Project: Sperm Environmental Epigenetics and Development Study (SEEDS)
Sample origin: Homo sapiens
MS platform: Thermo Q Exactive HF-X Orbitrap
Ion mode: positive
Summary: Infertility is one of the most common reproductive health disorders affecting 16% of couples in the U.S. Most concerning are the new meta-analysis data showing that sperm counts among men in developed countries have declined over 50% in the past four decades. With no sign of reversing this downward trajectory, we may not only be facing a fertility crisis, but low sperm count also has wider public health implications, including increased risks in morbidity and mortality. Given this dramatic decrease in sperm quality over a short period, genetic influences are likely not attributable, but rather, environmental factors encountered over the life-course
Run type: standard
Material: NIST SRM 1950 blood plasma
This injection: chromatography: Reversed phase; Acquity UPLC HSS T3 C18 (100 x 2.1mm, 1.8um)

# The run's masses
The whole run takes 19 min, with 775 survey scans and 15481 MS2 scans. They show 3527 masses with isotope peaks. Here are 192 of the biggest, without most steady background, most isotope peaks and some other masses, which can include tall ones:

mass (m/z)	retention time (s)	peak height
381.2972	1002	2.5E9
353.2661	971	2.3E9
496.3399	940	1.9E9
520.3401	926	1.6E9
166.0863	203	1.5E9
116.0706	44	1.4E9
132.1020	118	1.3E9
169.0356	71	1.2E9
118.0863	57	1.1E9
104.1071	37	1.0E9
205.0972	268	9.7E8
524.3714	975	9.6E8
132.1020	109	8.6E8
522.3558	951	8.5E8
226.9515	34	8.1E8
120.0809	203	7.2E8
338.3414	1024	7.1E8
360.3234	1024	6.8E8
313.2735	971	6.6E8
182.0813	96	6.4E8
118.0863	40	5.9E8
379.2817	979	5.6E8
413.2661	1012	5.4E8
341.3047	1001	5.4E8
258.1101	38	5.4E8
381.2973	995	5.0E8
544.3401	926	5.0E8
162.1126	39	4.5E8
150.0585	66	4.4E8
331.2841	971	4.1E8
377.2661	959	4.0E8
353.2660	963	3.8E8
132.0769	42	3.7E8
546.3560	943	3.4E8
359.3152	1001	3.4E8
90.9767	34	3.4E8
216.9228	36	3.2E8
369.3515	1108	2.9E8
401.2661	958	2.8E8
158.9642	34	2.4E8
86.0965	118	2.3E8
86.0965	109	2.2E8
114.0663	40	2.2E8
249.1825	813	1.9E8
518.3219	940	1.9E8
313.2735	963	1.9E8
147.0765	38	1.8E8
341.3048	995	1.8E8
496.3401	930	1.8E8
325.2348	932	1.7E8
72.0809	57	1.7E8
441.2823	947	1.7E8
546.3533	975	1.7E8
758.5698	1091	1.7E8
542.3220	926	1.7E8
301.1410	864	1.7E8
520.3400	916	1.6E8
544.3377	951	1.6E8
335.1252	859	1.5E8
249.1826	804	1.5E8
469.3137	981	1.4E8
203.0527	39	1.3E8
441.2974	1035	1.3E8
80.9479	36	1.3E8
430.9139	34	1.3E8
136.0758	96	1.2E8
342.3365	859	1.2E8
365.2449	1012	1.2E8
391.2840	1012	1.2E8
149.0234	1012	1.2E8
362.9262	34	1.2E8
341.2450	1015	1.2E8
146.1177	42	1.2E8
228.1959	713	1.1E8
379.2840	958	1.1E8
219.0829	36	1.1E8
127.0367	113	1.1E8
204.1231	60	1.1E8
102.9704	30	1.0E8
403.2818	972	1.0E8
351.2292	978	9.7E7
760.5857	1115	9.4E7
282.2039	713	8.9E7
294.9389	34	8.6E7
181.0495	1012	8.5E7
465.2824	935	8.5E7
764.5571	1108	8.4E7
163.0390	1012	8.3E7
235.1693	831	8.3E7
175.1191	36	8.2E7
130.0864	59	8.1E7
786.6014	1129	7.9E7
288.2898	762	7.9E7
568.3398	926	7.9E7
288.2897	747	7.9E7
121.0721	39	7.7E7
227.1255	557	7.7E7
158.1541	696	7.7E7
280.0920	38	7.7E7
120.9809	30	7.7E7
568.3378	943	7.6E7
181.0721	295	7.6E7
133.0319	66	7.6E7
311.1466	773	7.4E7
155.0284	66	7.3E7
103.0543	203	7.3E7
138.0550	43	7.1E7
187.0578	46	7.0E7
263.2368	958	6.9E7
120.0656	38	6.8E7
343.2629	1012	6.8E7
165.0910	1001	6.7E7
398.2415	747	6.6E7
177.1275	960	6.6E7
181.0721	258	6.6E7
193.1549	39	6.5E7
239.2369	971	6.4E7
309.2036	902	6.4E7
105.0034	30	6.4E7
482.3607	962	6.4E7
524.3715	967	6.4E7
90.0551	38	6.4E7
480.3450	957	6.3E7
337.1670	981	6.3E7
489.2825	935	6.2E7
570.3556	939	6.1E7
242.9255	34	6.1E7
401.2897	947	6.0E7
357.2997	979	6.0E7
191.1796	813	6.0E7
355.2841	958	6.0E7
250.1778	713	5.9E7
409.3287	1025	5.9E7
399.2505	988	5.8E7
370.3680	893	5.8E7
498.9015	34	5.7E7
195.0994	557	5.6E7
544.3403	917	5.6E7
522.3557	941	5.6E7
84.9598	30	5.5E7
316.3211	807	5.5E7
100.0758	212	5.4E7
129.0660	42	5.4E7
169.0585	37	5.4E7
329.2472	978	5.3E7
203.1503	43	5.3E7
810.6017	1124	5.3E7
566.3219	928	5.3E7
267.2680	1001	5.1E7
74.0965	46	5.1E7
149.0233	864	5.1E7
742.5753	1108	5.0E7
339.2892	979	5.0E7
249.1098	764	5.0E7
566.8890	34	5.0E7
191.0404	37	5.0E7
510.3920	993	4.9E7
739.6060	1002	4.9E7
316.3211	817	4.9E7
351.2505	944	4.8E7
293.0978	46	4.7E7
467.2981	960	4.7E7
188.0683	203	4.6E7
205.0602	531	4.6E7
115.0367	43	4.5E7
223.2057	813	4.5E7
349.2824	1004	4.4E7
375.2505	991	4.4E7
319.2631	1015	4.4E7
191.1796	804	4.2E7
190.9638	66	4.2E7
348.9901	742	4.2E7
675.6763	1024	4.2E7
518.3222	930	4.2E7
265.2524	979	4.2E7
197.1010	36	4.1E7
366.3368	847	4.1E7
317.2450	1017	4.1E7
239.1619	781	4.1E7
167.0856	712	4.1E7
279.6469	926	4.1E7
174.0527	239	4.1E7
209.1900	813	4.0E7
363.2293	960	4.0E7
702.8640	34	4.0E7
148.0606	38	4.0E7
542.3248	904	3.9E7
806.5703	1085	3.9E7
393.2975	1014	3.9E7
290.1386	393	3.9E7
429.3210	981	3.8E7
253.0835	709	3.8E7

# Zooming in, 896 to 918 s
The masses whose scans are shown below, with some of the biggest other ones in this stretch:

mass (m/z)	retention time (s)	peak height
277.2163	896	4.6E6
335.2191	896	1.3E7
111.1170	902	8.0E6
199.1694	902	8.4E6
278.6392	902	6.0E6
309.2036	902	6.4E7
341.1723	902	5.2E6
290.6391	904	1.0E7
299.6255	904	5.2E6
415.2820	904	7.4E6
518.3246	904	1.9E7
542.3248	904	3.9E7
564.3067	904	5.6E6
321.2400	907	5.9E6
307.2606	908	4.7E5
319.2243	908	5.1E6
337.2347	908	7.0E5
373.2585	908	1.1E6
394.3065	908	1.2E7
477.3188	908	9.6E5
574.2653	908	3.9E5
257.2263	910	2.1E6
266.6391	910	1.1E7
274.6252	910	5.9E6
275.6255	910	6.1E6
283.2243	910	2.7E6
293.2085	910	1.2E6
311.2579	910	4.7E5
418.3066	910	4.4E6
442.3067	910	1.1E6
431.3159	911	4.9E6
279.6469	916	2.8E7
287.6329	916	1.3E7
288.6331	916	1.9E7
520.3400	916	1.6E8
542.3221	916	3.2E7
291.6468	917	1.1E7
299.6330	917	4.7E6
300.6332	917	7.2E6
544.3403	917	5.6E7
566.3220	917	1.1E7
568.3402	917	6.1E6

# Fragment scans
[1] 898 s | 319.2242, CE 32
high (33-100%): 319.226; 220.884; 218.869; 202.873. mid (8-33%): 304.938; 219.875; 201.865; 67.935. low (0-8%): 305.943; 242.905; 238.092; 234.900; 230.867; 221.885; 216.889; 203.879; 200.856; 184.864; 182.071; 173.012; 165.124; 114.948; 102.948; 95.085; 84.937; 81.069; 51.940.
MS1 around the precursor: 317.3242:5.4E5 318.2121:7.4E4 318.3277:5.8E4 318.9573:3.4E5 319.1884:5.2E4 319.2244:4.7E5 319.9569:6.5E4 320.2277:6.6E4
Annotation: Tentative composition C18H32NaO3+. This ion alone may not settle the call. Some main peaks are unassigned, so the spectrum may be mixed.

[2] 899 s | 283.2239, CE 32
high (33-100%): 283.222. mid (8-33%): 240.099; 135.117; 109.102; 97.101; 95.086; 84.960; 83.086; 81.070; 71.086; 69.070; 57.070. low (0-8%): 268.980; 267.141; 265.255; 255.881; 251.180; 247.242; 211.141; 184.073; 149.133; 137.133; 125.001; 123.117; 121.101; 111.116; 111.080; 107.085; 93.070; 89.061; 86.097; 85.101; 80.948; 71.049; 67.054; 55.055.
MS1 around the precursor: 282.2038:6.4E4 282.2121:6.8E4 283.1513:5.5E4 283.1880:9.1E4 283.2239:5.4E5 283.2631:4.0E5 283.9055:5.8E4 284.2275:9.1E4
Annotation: By mass alone: 83.086 C6H11+, 81.070 C6H9+, 71.086 C5H11+, 71.049 C4H7O+, 69.070 C5H9+, 67.054 C5H7+, 57.070 C4H9+, 55.055 C4H7+. The spectrum may be mixed.

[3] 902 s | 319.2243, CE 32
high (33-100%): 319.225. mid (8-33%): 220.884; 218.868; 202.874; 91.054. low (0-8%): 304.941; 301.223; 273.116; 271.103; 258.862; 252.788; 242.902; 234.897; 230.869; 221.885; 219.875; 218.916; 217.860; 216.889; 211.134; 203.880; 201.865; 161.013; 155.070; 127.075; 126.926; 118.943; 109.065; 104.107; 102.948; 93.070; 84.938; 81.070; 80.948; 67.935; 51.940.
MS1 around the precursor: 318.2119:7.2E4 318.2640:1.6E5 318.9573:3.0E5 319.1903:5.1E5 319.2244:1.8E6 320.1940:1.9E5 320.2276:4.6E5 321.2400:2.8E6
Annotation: Tentative composition C18H32NaO3+. This ion alone may not settle the call.

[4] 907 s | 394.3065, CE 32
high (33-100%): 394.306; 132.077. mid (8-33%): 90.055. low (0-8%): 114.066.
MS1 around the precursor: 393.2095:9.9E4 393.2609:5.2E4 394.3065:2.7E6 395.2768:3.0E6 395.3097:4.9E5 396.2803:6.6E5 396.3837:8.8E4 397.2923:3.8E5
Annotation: Ion C22H40N3O3+, likely [M+H]+ of C22H39N3O3; structure open. (p = 0.96).
Peaks:
394.306 C22H40N3O3+ (precursor)
132.077 C4H10N3O2+
114.066 C4H8N3O+
90.055 C3H8NO2+

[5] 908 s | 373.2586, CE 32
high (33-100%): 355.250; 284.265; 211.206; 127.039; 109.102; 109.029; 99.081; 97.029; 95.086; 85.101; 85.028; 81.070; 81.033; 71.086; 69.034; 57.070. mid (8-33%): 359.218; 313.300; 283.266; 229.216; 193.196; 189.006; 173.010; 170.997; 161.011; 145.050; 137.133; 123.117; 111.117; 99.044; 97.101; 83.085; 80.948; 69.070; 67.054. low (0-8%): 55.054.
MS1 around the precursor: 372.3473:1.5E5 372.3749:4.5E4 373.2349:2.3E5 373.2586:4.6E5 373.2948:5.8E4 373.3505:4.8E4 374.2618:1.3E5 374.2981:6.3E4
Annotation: The ion is C20H37O6+. (p = 0.99).
Chance of each structure for C20H38O7 [M+H-H2O]+:
CCCCCCCCCCCCCC(=O)OCC1OC(O)C(O)C(O)C1O: 5%
CCCCCCCCCCCCCC(=O)OCC(O)C(O)C(O)C(O)C=O: 5%
something else: 90%
Peaks:
229.216 C14H29O2+
211.206 C14H27O+
193.196 C14H25+
145.050 C6H9O4+
137.133 C10H17+
127.039 C6H7O3+
123.117 C9H15+
111.117 C8H15+
109.102 C8H13+
109.029 C6H5O2+
99.081 C6H11O+
99.044 C5H7O2+
97.101 C7H13+
97.029 C5H5O2+
95.086 C7H11+
85.101 C6H13+
85.028 C4H5O2+
83.085 C6H11+
81.070 C6H9+
81.033 C5H5O+
71.086 C5H11+
69.070 C5H9+
69.034 C4H5O+
67.054 C5H7+
57.070 C4H9+
55.054 C4H7+

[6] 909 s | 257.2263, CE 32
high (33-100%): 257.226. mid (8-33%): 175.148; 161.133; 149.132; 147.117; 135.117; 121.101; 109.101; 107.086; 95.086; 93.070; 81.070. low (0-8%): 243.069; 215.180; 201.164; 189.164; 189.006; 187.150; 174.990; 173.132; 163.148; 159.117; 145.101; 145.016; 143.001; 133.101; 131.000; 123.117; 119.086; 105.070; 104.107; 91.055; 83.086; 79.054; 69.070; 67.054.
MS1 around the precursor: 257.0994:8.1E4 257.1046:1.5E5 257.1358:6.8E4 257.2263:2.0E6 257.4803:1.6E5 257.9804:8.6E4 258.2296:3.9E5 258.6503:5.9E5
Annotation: The ion is C19H29+. (p = 1.00). Likely class: Steroids and steroid derivatives.
Chance of each structure:
Androstane-3,17-diol, CC12CCC3C(CCC4CC(O)CCC43C)C1CCC2O as [M+H-2H2O]+: 8%
CC12CCCC1C1CC=C3CC(O)CCC3(C)C1CC2 as [M+H-H2O]+: 8%
CC12CCCC=C1CCC1C2CCC2(C)C(O)CCC12 as [M+H-H2O]+: 8%
something else: 76%
Peaks:
257.226 C19H29+ (precursor)
215.180 C16H23+ (C3H6 lost)
201.164 C15H21+ (C4H8 lost)
189.164 C14H21+ (C5H8 lost)
175.148 C13H19+ (C6H10 lost)
173.132 C13H17+ (C6H12 lost)
163.148 C12H19+ (C7H10 lost)
161.133 C12H17+ (C7H12 lost)
159.117 C12H15+ (C7H14 lost)
149.132 C11H17+
147.117 C11H15+
145.101 C11H13+
135.117 C10H15+
133.101 C10H13+
123.117 C9H15+
121.101 C9H13+
119.086 C9H11+
109.101 C8H13+
107.086 C8H11+
105.070 C8H9+
95.086 C7H11+
93.070 C7H9+
91.055 C7H7+
83.086 C6H11+
81.070 C6H9+
79.054 C6H7+
69.070 C5H9+
67.054 C5H7+

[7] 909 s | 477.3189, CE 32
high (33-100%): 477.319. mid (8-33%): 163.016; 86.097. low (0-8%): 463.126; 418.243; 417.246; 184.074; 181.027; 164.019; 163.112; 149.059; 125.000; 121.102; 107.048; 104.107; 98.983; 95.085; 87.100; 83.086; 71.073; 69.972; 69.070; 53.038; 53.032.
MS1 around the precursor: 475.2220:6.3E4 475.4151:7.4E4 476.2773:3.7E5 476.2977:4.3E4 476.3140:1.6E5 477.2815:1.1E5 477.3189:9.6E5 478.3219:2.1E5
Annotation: By mass alone: 121.102 C9H13+, 104.107 C5H14NO+, 86.097 C5H12N+, 83.086 C6H11+, 69.070 C5H9+.

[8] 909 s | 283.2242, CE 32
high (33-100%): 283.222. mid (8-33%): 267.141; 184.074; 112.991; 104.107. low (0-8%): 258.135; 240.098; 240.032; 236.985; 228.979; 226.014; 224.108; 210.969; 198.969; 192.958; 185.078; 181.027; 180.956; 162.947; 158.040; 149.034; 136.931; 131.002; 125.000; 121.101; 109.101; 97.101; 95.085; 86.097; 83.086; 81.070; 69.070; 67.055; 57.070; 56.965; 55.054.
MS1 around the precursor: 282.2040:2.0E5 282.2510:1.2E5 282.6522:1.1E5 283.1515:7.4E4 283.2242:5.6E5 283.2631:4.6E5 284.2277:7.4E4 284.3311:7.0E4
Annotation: By mass alone: 104.107 C5H14NO+, 83.086 C6H11+, 81.070 C6H9+, 69.070 C5H9+, 67.055 C5H7+, 57.070 C4H9+, 55.054 C4H7+. The spectrum may be mixed.

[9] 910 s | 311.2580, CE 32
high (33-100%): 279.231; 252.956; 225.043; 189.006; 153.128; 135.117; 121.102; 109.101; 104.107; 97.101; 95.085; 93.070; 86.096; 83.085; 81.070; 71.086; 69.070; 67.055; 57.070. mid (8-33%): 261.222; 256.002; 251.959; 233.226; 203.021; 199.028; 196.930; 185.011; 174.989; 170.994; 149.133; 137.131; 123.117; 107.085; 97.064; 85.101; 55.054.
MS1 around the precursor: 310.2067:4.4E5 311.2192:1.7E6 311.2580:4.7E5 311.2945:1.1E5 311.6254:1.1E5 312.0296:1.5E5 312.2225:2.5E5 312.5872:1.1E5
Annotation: Mass differences fit CH4O to 279.231. By mass alone: 149.133 C11H17+, 135.117 C10H15+, 123.117 C9H15+, 121.102 C9H13+, 109.101 C8H13+, 107.085 C8H11+, 104.107 C5H14NO+, 97.101 C7H13+, 95.085 C7H11+, 93.070 C7H9+, 86.096 C5H12N+, 85.101 C6H13+, 83.085 C6H11+, 81.070 C6H9+, 71.086 C5H11+, 69.070 C5H9+, 67.055 C5H7+, 57.070 C4H9+, 55.054 C4H7+. The spectrum may be mixed.

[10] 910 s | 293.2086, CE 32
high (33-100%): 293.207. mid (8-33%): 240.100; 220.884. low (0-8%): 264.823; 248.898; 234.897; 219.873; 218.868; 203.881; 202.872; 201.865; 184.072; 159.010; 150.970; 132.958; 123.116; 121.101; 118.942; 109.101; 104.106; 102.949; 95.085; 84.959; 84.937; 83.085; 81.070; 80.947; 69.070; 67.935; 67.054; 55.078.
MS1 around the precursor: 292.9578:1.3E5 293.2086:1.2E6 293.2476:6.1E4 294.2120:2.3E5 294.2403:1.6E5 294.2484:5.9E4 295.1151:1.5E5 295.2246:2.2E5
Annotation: By mass alone: 109.101 C8H13+, 95.085 C7H11+, 83.085 C6H11+, 81.070 C6H9+, 69.070 C5H9+, 67.054 C5H7+.

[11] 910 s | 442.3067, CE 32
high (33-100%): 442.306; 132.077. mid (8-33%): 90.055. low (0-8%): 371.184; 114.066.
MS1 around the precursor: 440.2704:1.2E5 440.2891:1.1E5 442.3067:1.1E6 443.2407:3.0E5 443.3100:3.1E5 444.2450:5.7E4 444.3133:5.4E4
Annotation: Tentative composition C26H40N3O3+. (p = 0.66). Likely class: Carboxylic acids and derivatives.
Peaks:
442.306 C26H40N3O3+ (precursor)
132.077 C4H10N3O2+
90.055 C3H8NO2+

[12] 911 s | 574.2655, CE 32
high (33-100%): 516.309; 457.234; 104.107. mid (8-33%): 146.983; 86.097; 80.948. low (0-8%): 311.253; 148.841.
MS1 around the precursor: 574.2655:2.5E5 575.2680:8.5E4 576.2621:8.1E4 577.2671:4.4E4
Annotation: By mass alone: 104.107 C5H14NO+, 86.097 C5H12N+.

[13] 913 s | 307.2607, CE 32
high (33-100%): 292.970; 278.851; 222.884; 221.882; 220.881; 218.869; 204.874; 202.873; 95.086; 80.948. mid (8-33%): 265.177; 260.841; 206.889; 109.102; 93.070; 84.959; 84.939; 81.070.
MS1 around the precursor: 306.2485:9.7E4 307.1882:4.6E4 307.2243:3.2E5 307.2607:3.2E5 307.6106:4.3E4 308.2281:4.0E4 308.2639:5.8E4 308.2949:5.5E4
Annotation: By mass alone: 95.086 C7H11+, 93.070 C7H9+, 81.070 C6H9+. The spectrum may be mixed.

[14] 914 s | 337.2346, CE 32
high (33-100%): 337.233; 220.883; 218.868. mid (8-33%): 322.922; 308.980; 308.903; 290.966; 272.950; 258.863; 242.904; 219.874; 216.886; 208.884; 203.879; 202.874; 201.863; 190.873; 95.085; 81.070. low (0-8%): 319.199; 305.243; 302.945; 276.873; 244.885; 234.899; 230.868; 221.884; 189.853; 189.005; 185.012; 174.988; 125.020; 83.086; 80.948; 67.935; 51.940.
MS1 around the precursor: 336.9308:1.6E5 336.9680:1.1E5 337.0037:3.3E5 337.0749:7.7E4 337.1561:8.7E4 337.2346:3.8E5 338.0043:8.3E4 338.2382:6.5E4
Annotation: By mass alone: 95.085 C7H11+, 83.086 C6H11+, 81.070 C6H9+. The spectrum may be mixed.

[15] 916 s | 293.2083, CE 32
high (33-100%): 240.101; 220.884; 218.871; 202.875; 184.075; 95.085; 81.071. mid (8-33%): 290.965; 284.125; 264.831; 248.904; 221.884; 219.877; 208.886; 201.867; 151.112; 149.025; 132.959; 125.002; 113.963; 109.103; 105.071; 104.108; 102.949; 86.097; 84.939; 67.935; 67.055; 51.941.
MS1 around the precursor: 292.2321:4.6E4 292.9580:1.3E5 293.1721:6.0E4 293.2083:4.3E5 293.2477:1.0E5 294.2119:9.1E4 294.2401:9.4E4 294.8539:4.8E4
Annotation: Likely inorganic or metal-containing ion. This scan alone may not settle the call. (p = 0.78)

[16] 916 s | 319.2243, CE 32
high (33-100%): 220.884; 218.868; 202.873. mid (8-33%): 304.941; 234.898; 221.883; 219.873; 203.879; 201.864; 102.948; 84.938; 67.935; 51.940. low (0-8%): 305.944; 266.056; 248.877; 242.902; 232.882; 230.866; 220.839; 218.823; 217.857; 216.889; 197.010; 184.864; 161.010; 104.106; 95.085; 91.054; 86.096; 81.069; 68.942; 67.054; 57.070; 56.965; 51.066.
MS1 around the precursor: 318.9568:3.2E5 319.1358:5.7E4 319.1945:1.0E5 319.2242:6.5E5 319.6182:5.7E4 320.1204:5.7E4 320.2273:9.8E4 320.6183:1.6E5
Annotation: Tentative composition C18H32NaO3+. This ion alone may not settle the call. Some main peaks are unassigned, so the spectrum may be mixed.

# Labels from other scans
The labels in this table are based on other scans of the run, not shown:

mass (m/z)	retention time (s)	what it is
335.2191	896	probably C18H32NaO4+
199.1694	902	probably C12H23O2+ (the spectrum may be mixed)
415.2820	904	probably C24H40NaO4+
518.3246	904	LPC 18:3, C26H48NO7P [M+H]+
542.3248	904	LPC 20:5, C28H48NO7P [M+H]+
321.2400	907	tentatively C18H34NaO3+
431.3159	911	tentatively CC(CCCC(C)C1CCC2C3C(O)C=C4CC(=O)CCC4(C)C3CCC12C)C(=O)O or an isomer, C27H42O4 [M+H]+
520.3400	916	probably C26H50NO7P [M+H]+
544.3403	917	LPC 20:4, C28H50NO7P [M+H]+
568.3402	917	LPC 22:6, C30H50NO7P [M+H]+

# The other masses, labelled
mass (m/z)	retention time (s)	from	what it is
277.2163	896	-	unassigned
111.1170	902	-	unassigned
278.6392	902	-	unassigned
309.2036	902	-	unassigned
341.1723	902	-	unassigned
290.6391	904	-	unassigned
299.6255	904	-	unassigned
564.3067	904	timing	probably [M+Na]+ of the molecule that gives 542.3248 (LPC 20:5)
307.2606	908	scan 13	unassigned
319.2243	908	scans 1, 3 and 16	tentatively C18H32NaO3+ (the spectrum may be mixed)
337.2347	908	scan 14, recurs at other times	unassigned (perhaps background, or a peak's tail)
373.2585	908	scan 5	C20H37O6+
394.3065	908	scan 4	probably C22H39N3O3 [M+H]+
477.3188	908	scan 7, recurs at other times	unassigned (perhaps background, or a peak's tail)
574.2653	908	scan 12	unassigned
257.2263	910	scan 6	C19H29+
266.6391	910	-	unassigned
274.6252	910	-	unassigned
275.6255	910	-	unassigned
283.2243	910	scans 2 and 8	unassigned
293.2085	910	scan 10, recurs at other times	unassigned (perhaps background, or a peak's tail)
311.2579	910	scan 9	unassigned
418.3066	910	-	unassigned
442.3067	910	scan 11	tentatively C26H40N3O3+
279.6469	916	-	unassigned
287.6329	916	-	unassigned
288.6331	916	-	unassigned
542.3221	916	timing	probably [M+Na]+ of the molecule that gives 520.3400 (C26H50NO7P)
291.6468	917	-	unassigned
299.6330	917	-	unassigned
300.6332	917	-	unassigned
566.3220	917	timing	probably [M+Na]+ of the molecule that gives 544.3403 (LPC 20:4)

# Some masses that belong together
- At 904 s, 2 masses probably come from one molecule, LPC 20:5 (C28H48NO7P): 542.3248 [M+H]+ and 564.3067 [M+Na]+.
- At 916 s, 2 masses probably come from one molecule, C26H50NO7P: 520.3400 [M+H]+ and 542.3221 [M+Na]+.
- At 917 s, 2 masses probably come from one molecule, LPC 20:4 (C28H50NO7P): 544.3403 [M+H]+ and 566.3220 [M+Na]+.